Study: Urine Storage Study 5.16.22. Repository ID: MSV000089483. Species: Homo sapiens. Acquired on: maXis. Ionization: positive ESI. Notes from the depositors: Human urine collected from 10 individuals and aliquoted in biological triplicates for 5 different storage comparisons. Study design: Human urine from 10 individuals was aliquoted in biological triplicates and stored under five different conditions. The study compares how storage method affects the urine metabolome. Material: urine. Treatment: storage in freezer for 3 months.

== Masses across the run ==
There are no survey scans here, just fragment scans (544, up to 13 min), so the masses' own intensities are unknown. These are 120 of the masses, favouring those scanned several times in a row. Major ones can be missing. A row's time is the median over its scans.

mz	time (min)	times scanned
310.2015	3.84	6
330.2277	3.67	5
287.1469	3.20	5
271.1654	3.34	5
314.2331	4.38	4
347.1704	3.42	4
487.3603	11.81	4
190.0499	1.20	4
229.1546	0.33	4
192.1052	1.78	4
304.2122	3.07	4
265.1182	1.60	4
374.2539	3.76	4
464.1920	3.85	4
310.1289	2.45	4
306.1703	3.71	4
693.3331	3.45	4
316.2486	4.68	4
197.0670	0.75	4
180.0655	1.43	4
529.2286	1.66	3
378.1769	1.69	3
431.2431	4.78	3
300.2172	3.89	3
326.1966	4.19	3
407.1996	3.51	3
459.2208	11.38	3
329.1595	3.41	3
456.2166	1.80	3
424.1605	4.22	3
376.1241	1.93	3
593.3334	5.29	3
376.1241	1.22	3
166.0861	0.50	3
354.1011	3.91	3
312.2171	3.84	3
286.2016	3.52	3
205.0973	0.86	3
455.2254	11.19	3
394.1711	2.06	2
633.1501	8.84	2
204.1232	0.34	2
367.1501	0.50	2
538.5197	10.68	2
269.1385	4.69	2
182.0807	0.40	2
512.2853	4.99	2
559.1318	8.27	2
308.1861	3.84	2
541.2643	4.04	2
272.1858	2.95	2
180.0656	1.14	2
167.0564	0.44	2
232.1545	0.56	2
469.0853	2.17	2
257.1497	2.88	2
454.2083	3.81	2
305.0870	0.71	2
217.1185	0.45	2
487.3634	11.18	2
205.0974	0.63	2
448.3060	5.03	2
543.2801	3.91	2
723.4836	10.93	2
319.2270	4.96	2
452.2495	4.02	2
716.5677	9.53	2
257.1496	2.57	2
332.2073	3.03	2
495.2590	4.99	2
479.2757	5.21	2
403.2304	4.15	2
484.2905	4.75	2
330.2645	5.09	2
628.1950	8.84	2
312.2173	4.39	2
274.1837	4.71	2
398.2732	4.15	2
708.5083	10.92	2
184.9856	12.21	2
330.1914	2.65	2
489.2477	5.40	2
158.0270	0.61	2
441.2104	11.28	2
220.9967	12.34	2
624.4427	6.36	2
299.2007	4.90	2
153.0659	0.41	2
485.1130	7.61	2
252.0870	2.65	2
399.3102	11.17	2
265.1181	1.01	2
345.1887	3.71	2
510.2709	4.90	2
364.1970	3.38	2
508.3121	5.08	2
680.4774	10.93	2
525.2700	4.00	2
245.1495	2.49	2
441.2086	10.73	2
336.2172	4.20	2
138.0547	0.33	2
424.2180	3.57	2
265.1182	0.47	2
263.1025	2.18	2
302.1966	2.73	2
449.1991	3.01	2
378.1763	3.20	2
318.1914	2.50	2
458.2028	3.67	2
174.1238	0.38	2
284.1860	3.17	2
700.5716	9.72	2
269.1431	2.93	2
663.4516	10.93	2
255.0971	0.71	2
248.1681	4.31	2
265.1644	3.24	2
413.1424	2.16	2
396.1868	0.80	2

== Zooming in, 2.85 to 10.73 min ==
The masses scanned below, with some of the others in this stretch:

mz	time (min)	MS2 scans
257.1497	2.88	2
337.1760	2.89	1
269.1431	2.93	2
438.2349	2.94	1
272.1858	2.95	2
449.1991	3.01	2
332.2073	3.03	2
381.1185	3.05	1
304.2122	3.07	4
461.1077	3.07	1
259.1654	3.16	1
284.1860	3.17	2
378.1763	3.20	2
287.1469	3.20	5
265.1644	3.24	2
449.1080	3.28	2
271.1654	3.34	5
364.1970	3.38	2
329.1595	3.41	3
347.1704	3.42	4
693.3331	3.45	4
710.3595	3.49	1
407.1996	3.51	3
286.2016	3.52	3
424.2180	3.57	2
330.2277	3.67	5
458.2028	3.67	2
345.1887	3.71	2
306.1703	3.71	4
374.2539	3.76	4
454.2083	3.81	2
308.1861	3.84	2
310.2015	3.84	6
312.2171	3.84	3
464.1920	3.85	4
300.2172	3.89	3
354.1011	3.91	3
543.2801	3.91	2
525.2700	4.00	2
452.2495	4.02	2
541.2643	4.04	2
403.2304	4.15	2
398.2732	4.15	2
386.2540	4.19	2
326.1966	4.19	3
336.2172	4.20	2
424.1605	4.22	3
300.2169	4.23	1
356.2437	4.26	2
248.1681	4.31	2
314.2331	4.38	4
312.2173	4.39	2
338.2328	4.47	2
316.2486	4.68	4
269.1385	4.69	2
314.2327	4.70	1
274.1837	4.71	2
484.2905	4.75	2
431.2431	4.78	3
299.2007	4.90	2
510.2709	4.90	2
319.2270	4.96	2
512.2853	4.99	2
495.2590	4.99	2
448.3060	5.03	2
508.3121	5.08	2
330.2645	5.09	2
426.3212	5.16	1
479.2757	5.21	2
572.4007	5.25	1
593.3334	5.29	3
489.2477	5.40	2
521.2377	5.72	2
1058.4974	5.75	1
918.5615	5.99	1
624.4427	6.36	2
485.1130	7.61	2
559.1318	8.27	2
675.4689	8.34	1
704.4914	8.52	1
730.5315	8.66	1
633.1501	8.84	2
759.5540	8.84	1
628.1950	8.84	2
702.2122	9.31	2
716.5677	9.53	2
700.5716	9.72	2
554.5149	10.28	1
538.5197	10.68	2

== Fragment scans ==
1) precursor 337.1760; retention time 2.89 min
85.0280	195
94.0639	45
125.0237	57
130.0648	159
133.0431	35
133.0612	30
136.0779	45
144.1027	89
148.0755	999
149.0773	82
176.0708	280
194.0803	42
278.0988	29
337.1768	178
Ion formula probably C17H25N2O5+. Confidence 0.66.
Structure candidates for C17H24N2O5 [M+H]+, most likely first: C[N+](C)(C)CC(CC(=O)[O-])OC(=O)CCC(=O)Nc1ccccc1 (in silico), p=14%; none of these, p=86%
Annotated peaks: 337.1768 C17H25N2O5+ precursor; 194.0803 C10H12NO3+; 176.0708 C10H10NO2+; 148.0755 C9H10NO+; 144.1027 C7H14NO2+; 130.0648 C9H8N+; 125.0237 C6H5O3+; 85.0280 C4H5O2+

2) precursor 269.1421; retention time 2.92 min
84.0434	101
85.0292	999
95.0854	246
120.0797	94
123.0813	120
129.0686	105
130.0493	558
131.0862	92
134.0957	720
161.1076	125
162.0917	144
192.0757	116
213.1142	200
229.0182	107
By mass alone: 161.1076 C10H13N2+, 95.0854 C7H11+.

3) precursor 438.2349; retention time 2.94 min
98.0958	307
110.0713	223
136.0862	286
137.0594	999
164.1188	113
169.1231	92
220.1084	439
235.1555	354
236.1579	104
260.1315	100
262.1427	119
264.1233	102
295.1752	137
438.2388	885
Precursor loses C8H13NO5 to 235.1555. By mass alone: 136.0862 C7H10N3+, 110.0713 C5H8N3+, 98.0958 C6H12N+. Possible markers: 110.0713 (histidine immonium). Tentative formulas, best first: C20H32N5O6+, score 0.10.

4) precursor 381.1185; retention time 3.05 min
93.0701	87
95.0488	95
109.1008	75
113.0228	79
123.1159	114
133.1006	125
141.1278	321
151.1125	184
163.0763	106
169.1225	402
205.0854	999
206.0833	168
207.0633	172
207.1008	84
Ion formula probably C18H21O9+. Confidence 0.59.
Annotated peaks: 207.1008 C12H15O3+; 205.0854 C12H13O3+; 169.1225 C10H17O2+; 163.0763 C10H11O2+; 151.1125 C10H15O+; 133.1006 C10H13+; 123.1159 C9H15+; 113.0228 C5H5O3+; 109.1008 C8H13+; 95.0488 C6H7O+; 93.0701 C7H9+

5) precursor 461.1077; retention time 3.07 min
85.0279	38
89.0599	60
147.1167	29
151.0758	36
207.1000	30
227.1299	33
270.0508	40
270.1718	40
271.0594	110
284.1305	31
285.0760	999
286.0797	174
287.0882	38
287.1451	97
Ion C22H21O11+, likely [M+H]+ of C22H20O11; structure open. Confidence 0.81. Class: Flavonoids.
Annotated peaks: 285.0760 C16H13O5+; 271.0594 C15H11O5+; 89.0599 C4H9O2+

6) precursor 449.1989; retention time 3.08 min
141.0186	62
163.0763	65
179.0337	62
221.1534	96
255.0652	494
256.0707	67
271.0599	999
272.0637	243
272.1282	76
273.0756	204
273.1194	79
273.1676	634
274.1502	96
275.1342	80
Ion formula probably C18H34NaO11+. This scan alone may not settle the call. Much of the strong signal is not assigned to this ion.

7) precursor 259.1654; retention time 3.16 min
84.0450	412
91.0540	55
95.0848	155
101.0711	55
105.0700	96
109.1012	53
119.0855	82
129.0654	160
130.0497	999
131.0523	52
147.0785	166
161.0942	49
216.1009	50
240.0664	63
[M+H]+ of C12H22N2O4; a weak lead is 4-methylhexanoylglutamine, CCC(C)CCC(=O)NC(CCC(N)=O)C(=O)O or something close to it. Confidence 0.52. Class: Carboxylic acids and derivatives.
Annotated peaks: 130.0497 C5H8NO3+; 129.0654 C5H9N2O2+; 119.0855 C9H11+; 109.1012 C8H13+; 105.0700 C8H9+; 101.0711 C4H9N2O+; 95.0848 C7H11+; 91.0540 C7H7+; 84.0450 C4H6NO+

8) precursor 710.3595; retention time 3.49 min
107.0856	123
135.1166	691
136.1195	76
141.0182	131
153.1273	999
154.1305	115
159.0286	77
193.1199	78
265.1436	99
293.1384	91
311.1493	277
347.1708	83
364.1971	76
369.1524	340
Ion formula probably C32H56NO16+. Confidence 0.77.
Annotated peaks: 369.1524 C28H19N+•; 364.1971 C16H30NO8+; 347.1708 C16H27O8+; 311.1493 C16H23O6+; 293.1384 C16H21O5+; 265.1436 C15H21O4+; 159.0286 C6H7O5+; 153.1273 C10H17O+; 141.0182 C6H5O4+; 135.1166 C10H15+; 107.0856 C8H11+

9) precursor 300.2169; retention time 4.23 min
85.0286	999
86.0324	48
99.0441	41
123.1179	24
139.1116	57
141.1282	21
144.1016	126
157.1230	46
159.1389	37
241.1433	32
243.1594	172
CAR 9:1, C16H29NO4, [M+H]+; acylcarnitine by its class-specific fragments.
Annotated peaks: 243.1594 C13H23O4+ (C3H7N lost); 157.1230 C9H17O2+; 144.1016 C7H14NO2+; 139.1116 C9H15O+; 99.0441 C5H7O2+; 85.0286 C4H5O2+

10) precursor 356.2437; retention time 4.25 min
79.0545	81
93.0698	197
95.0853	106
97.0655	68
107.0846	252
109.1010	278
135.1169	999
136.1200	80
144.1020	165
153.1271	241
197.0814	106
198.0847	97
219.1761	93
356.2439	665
The ion is C19H34NO5+. Confidence 0.99.
Annotated peaks: 356.2439 C19H34NO5+ precursor; 197.0814 C10H13O4+; 153.1271 C10H17O+; 144.1020 C7H14NO2+; 135.1169 C10H15+; 109.1010 C8H13+; 107.0846 C8H11+; 97.0655 C6H9O+; 95.0853 C7H11+; 93.0698 C7H9+; 79.0545 C6H7+

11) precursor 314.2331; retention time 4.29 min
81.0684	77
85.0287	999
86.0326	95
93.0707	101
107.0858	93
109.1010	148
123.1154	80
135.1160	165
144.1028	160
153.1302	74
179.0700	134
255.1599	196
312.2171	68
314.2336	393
CAR 10:1, C17H31NO4, [M+H]+; acylcarnitine by its class-specific fragments. The chain is known only by its carbons and double bonds.
Annotated peaks: 314.2336 C17H32NO4+ precursor; 255.1599 C14H23O4+ (C3H9N lost); 144.1028 C7H14NO2+; 135.1160 C10H15+; 109.1010 C8H13+; 107.0858 C8H11+; 93.0707 C7H9+; 85.0287 C4H5O2+

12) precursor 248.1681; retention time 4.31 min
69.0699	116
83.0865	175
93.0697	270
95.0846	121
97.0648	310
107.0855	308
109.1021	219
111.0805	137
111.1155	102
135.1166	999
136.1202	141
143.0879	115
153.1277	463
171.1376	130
The ion is C12H26NO2S+. This ion alone may not settle the call. Confidence 0.96.
Annotated peaks: 171.1376 C10H19O2+ (C2H7NS lost); 153.1277 C10H17O+; 135.1166 C10H15+; 111.0805 C7H11O+; 109.1021 C8H13+; 107.0855 C8H11+; 97.0648 C6H9O+; 95.0846 C7H11+; 93.0697 C7H9+; 83.0865 C6H11+; 69.0699 C5H9+

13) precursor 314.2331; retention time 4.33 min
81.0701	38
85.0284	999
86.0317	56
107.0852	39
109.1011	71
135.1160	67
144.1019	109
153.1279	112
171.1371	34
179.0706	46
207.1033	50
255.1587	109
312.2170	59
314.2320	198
CAR 10:1, C17H31NO4, [M+H]+; acylcarnitine by its class-specific fragments.
Annotated peaks: 314.2320 C17H32NO4+ precursor; 255.1587 C14H23O4+ (C3H9N lost); 153.1279 C10H17O+; 144.1019 C7H14NO2+; 135.1160 C10H15+; 109.1011 C8H13+; 85.0284 C4H5O2+

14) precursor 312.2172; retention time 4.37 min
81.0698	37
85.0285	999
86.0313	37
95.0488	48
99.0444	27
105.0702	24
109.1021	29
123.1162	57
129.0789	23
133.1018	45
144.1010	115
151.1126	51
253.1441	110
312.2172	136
acylcarnitine; CAR 10:2; C17H29NO4; [M+H]+.
Annotated peaks: 312.2172 C17H30NO4+ precursor; 253.1441 C14H21O4+ (C3H9N lost); 151.1126 C10H15O+; 144.1010 C7H14NO2+; 133.1018 C10H13+; 123.1162 C9H15+; 95.0488 C6H7O+; 85.0285 C4H5O2+

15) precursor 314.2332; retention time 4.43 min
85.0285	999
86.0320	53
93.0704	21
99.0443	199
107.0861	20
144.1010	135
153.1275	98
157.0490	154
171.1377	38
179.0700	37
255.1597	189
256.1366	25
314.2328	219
Level 3: CAR 10:1 | C17H31NO4 | [M+H]+. Double-bond position and branching are not determined.
Annotated peaks: 314.2328 C17H32NO4+ precursor; 255.1597 C14H23O4+ (C3H9N lost); 157.0490 C7H9O4+; 153.1275 C10H17O+; 144.1010 C7H14NO2+; 99.0443 C5H7O2+; 85.0285 C4H5O2+

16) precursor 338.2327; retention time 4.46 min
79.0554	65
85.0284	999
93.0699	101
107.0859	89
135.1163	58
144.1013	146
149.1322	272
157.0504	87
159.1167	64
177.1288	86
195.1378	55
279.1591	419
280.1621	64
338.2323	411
Fragments are those of a acylcarnitine. Mass fits CAR 12:3, C19H31NO4, as [M+H]+. The chain is known only by its carbons and double bonds.
Annotated peaks: 338.2323 C19H32NO4+ precursor; 279.1591 C16H23O4+ (C3H9N lost); 195.1378 C12H19O2+; 159.1167 C12H15+; 157.0504 C7H9O4+; 149.1322 C11H17+; 144.1013 C7H14NO2+; 135.1163 C10H15+; 107.0859 C8H11+; 93.0699 C7H9+; 85.0284 C4H5O2+

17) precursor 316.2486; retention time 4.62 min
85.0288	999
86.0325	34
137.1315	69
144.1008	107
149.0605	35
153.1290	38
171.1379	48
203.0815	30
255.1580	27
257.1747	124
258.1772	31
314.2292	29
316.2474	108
[M+H]+ of CAR 10:0, C17H33NO4 (rule-based lipid annotation). The spectrum gives chain length, not branching or attachment site.
Annotated peaks: 316.2474 C17H34NO4+ precursor; 257.1747 C14H25O4+ (C3H9N lost); 171.1379 C10H19O2+; 137.1315 C10H17+; 85.0288 C4H5O2+

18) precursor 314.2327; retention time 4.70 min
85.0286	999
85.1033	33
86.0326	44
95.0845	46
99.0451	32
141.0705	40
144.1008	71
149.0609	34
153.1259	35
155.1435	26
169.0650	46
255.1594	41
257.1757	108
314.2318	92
acylcarnitine; CAR 10:1; C17H31NO4; [M+H]+.
Annotated peaks: 314.2318 C17H32NO4+ precursor; 257.1757 C14H25O4+ (C3H7N lost); 255.1594 C14H23O4+ (C3H9N lost); 141.0705 C11H9+; 95.0845 C7H11+; 85.0286 C4H5O2+

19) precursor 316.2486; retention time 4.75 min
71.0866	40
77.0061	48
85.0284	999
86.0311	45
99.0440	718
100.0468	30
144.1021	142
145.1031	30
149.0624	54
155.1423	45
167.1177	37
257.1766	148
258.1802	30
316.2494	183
[M+H]+ of CAR 10:0, C17H33NO4 (rule-based lipid annotation).
Annotated peaks: 316.2494 C17H34NO4+ precursor; 155.1423 C10H19O+; 144.1021 C7H14NO2+; 99.0440 C5H7O2+; 85.0284 C4H5O2+

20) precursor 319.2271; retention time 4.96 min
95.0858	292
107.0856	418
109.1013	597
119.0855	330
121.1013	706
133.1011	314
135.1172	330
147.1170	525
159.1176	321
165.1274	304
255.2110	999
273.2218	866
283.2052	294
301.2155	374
The ion is C20H31O3+. Confidence 1.00. Class: Prenol lipids.
Annotated peaks: 301.2155 C20H29O2+ (H2O lost); 283.2052 C20H27O+ (2 H2O lost); 273.2218 C19H29O+ (CH2O2 lost); 255.2110 C19H27+ (CH2O2 + H2O lost); 165.1274 C11H17O+; 159.1176 C12H15+; 147.1170 C11H15+; 135.1172 C10H15+; 133.1011 C10H13+; 121.1013 C9H13+; 119.0855 C9H11+; 109.1013 C8H13+; 107.0856 C8H11+; 95.0858 C7H11+

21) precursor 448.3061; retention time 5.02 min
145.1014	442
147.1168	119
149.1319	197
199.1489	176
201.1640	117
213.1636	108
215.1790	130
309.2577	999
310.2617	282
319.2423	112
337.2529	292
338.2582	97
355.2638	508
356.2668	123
The ion is C26H42NO5+. Confidence 1.00. Class: Steroids and steroid derivatives.
Annotated peaks: 355.2638 C24H35O2+ (C2H7NO3 lost); 337.2529 C24H33O+; 319.2423 C24H31+; 309.2577 C23H33+; 215.1790 C16H23+; 213.1636 C16H21+; 201.1640 C15H21+; 199.1489 C15H19+; 149.1319 C11H17+; 147.1168 C11H15+; 145.1014 C11H13+

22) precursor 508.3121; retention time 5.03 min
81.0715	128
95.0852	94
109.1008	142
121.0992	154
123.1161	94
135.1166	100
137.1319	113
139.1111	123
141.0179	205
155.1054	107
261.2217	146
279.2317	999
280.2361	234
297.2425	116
Ion C24H46NO10+, likely [M+NH4]+ of C24H42O10; structure open. Confidence 0.96. Class: Fatty Acyls.
Structure candidates for C24H42O10 [M+NH4]+, most likely first: 12-Hydroxy-13-O-glucuronoside-octadec-9Z-enoate, CCCCCC(O)C(CC=CCCCCCCCC(=O)O)OC1OC(C(=O)O)C(O)C(O)C1O, p=10%; 9-Hydroxy-10-O-glucuronoside-12Z-octadecenoate, CCCCCC=CCC(OC1OC(C(=O)O)C(O)C(O)C1O)C(O)CCCCCCCC(=O)O, p=8%; 12-O-Glucuronoside-13-hydroxyoctadec-9Z-enoate, CCCCCC(OC1OC(C(=O)O)C(O)C(O)C1O)C(O)CC=CCCCCCCCC(=O)O, p=8%; 10-Hydroxy-octadec-12Z-enoate-9-glucuronide, CCCCCC=CCC(O)C(CCCCCCCC(=O)O)OC1OC(C(=O)O)C(O)C(O)C1O, p=7%; none of these, p=67%
Annotated peaks: 297.2425 C18H33O3+; 279.2317 C18H31O2+; 261.2217 C18H29O+; 141.0179 C6H5O4+; 139.1111 C9H15O+; 137.1319 C10H17+; 135.1166 C10H15+; 123.1161 C9H15+; 109.1008 C8H13+; 95.0852 C7H11+

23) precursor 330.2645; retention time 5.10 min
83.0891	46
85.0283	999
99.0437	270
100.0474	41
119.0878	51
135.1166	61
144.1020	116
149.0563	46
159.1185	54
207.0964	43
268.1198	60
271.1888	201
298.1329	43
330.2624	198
Fragments are those of a acylcarnitine. Mass fits CAR 11:0, C18H35NO4, as [M+H]+. The spectrum gives chain length, not branching or attachment site.
Annotated peaks: 330.2624 C18H36NO4+ precursor; 144.1020 C7H14NO2+; 135.1166 C10H15+; 99.0437 C5H7O2+; 85.0283 C4H5O2+

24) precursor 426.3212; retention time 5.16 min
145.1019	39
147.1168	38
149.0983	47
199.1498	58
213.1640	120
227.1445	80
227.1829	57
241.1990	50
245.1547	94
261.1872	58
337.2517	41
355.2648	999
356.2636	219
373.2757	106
Ion formula probably C24H44NO5+. This spectrum alone may not be enough to confirm it.

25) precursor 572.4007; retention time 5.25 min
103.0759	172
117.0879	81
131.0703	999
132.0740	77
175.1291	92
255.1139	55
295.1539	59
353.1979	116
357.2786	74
By mass alone: 131.0703 C6H11O3+, 103.0759 C5H11O2+.

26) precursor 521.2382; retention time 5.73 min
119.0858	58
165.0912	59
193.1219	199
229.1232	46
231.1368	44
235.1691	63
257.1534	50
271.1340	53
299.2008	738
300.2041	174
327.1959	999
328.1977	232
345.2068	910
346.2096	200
Ion C27H37O10+, likely [M+H]+ of C27H36O10; structure open. Confidence 0.94.
Structure candidates for C27H36O10 [M+H]+, most likely first: CCCCCc1cc(O)c2c(c1)OC(C)(C)C1CCC(C(=O)OC3OC(C(=O)O)C(O)C(O)C3O)=CC21, p=42%; CCCCCc1cc(OC2OC(C(=O)O)C(O)C(O)C2O)c2c(c1)OC(C)(C)C1CCC(C(=O)O)=CC21, p=5%; none of these, p=53%
Annotated peaks: 345.2068 C21H29O4+; 327.1959 C21H27O3+; 299.2008 C20H27O2+; 271.1340 C17H19O3+; 257.1534 C17H21O2+; 235.1691 C15H23O2+; 229.1232 C15H17O2+; 193.1219 C12H17O2+; 165.0912 C10H13O2+; 119.0858 C9H11+

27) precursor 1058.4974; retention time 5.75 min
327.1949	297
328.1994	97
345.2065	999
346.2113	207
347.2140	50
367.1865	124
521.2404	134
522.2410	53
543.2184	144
Comes out with scan 26, and together they fit one molecule, C27H36O10, as [M+H]+ there and [2M+NH4]+ here. That would make the ion C54H76NO20+.
Annotated peaks: 345.2065 C21H29O4+; 327.1949 C21H27O3+

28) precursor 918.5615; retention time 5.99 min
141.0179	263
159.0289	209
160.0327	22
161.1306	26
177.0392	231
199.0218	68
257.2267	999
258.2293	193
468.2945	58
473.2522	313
Ion C50H80NO14+, likely [2M+NH4]+ of C25H38O7; structure open. This ion alone may not settle the call. Confidence 0.75.
Annotated peaks: 473.2522 C27H37O7+; 468.2945 C25H42NO7+; 257.2267 C19H29+; 177.0392 C6H9O6+; 159.0289 C6H7O5+; 141.0179 C6H5O4+

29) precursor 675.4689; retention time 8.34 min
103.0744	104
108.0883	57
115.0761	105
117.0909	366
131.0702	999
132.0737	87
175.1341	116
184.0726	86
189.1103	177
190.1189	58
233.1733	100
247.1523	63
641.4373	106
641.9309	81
By mass alone: 131.0702 C6H11O3+, 117.0909 C6H13O2+.

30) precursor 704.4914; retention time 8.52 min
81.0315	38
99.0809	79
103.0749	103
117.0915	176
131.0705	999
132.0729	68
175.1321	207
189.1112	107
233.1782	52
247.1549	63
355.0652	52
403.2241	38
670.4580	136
By mass alone: 131.0705 C6H11O3+, 117.0915 C6H13O2+, 99.0809 C6H11O+.

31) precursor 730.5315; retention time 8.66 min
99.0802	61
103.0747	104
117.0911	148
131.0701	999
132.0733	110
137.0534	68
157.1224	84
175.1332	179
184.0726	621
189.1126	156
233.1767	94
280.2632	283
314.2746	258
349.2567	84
By mass alone: 157.1224 C9H17O2+, 131.0701 C6H11O3+, 117.0911 C6H13O2+.

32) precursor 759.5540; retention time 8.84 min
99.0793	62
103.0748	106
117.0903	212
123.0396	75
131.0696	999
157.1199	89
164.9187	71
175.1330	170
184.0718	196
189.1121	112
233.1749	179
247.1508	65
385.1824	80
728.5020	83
Ion formula probably C42H80O9P+.
Annotated peaks: 233.1749 C12H25O4+; 189.1121 C9H17O4+; 175.1330 C9H19O3+; 131.0696 C6H11O3+; 117.0903 C6H13O2+; 103.0748 C5H11O2+

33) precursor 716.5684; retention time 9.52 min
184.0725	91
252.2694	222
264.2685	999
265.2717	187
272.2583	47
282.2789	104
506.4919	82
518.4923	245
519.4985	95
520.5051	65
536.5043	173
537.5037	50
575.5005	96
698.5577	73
Ion C40H78NO9+, likely [M+H]+ of C40H77NO9; structure open. Confidence 0.99. Class: Sphingolipids.
Annotated peaks: 698.5577 C40H76NO8+ (H2O lost); 537.5037 C38H65O+; 536.5043 C34H66NO3+; 518.4923 C34H64NO2+; 506.4919 C33H64NO2+; 282.2789 C18H36NO+; 272.2583 C16H34NO2+; 264.2685 C18H34N+; 252.2694 C17H34N+

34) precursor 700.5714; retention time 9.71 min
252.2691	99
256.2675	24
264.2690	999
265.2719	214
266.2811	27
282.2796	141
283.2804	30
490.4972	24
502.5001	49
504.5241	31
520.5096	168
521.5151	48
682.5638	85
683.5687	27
[M+H]+ of HexCer 18:1;O2/16:0, C40H77NO8 (rule-based lipid annotation).
Annotated peaks: 682.5638 C40H76NO7+ (H2O lost); 520.5096 C34H66NO2+; 502.5001 C34H64NO+; 282.2796 C18H36NO+; 264.2690 C18H34N+; 252.2691 C17H34N+

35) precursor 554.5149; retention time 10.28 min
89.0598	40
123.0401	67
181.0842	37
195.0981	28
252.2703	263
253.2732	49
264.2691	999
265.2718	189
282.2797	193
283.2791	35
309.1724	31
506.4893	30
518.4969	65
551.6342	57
Tentative formulas, best first: C34H68NO4+, score 0.90. The first would be C34H67NO4 as [M+H]+. Under C34H68NO4+: fragment formulas: 282.2797 C18H36NO+, 264.2691 C18H34N+.

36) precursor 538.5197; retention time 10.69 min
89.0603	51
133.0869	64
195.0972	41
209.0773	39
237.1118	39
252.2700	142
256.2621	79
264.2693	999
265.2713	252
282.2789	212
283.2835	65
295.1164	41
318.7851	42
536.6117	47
Level 3: Cer 18:1;O2/16:0 | C34H67NO3 | [M+H]+.
Annotated peaks: 282.2789 C18H36NO+; 264.2693 C18H34N+

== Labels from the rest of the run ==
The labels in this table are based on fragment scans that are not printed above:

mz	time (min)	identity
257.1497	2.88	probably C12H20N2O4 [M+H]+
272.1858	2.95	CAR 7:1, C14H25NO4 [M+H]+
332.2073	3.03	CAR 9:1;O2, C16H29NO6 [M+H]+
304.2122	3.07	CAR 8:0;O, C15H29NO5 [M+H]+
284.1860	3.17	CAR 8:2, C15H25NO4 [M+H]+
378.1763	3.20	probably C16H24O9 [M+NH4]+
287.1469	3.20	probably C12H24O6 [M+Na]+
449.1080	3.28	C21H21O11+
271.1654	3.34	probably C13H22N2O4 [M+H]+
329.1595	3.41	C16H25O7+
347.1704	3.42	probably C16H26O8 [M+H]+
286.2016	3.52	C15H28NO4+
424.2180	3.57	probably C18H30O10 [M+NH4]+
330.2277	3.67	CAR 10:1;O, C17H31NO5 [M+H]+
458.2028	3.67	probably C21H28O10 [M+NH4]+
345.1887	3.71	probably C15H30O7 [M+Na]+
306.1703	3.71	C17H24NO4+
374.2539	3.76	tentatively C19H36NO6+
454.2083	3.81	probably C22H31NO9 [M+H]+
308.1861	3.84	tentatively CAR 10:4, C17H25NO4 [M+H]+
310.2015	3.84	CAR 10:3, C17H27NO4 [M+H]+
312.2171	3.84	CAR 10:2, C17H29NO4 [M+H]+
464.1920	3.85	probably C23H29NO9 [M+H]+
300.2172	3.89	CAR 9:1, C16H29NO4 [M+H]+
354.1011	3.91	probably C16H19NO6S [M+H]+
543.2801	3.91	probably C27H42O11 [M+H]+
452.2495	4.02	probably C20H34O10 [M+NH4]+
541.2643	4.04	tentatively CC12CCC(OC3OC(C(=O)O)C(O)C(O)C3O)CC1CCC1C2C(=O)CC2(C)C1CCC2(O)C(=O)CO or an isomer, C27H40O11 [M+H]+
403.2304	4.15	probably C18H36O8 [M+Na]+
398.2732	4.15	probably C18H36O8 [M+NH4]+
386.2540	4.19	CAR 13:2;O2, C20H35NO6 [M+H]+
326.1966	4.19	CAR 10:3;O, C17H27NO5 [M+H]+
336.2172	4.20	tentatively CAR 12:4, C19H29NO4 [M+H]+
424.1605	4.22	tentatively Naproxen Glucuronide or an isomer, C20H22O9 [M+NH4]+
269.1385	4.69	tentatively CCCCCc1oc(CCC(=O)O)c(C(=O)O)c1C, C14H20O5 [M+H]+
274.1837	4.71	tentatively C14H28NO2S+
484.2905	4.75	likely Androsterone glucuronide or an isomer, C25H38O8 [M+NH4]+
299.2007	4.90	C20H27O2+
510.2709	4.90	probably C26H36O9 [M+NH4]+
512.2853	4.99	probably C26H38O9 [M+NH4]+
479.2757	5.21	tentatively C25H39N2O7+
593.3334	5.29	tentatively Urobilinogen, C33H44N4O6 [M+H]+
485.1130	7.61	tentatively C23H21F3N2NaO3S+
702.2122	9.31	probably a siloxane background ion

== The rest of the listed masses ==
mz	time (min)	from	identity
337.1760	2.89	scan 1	tentatively C17H25N2O5+
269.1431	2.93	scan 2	unassigned
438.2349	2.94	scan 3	unassigned
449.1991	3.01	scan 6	tentatively C18H34NaO11+ (the spectrum may be mixed)
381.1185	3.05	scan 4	tentatively C18H21O9+
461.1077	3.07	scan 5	probably C22H20O11 [M+H]+
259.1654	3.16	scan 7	tentatively 4-methylhexanoylglutamine or an isomer, C12H22N2O4 [M+H]+
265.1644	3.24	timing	probably [M+H]+ of the molecule that gives 287.1469 (C12H24O6)
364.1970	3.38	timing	probably [M+NH4]+ of the molecule that gives 347.1704 (C16H26O8)
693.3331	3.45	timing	probably [2M+H]+ of the molecule that gives 347.1704 (C16H26O8)
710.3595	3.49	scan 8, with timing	probably [2M+NH4]+ of the molecule that gives 347.1704 (C16H26O8)
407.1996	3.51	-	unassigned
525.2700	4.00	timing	probably [M+H-H2O]+ of the molecule that gives 543.2801 (C27H42O11)
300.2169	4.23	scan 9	CAR 9:1, C16H29NO4 [M+H]+
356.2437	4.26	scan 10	C19H34NO5+
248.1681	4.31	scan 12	probably C12H26NO2S+
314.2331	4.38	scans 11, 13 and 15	CAR 10:1, C17H31NO4 [M+H]+
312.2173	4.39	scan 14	CAR 10:2, C17H29NO4 [M+H]+
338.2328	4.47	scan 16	CAR 12:3, C19H31NO4 [M+H]+
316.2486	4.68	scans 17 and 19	CAR 10:0, C17H33NO4 [M+H]+
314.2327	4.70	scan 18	CAR 10:1, C17H31NO4 [M+H]+
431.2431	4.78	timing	probably [M+H-2H2O]+ of the molecule that gives 484.2905 (likely Androsterone glucuronide or an isomer)
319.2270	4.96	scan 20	C20H31O3+
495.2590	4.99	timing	probably [M+H]+ of the molecule that gives 512.2853 (C26H38O9)
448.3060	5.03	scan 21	C26H42NO5+
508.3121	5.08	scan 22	probably C24H42O10 [M+NH4]+
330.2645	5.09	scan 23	CAR 11:0, C18H35NO4 [M+H]+
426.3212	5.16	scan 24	tentatively C24H44NO5+
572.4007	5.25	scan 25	unassigned
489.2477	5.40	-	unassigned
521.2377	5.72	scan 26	probably C27H36O10 [M+H]+
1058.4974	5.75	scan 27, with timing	probably [2M+NH4]+ of the molecule that gives 521.2377 (C27H36O10)
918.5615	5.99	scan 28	probably C25H38O7 [2M+NH4]+
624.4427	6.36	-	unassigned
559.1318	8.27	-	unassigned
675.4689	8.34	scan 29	unassigned
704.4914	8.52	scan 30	unassigned
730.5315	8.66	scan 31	unassigned
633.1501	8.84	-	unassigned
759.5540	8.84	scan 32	tentatively C42H80O9P+
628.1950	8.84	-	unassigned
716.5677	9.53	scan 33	probably C40H77NO9 [M+H]+
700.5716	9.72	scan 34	HexCer 18:1;O2/16:0, C40H77NO8 [M+H]+
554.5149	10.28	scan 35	unassigned
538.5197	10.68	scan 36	Cer 18:1;O2/16:0, C34H67NO3 [M+H]+

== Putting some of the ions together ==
- At 3.20 min, 2 masses probably come from one molecule, C12H24O6: 287.1469 [M+Na]+ and 265.1644 [M+H]+.
- At 3.42 min, 4 masses probably come from one molecule, C16H26O8: 347.1704 [M+H]+, 364.1970 [M+NH4]+, 693.3331 [2M+H]+ and 710.3595 [2M+NH4]+.
- At 3.91 min, 2 masses probably come from one molecule, C27H42O11: 543.2801 [M+H]+ and 525.2700 [M+H-H2O]+.
- At 4.75 min, 2 masses probably come from one molecule, likely Androsterone glucuronide or an isomer (C25H38O8): 484.2905 [M+NH4]+ and 431.2431 [M+H-2H2O]+.
- At 4.99 min, 2 masses probably come from one molecule, C26H38O9: 512.2853 [M+NH4]+ and 495.2590 [M+H]+.
- At 5.72 min, 2 masses probably come from one molecule, C27H36O10: 521.2377 [M+H]+ and 1058.4974 [2M+NH4]+.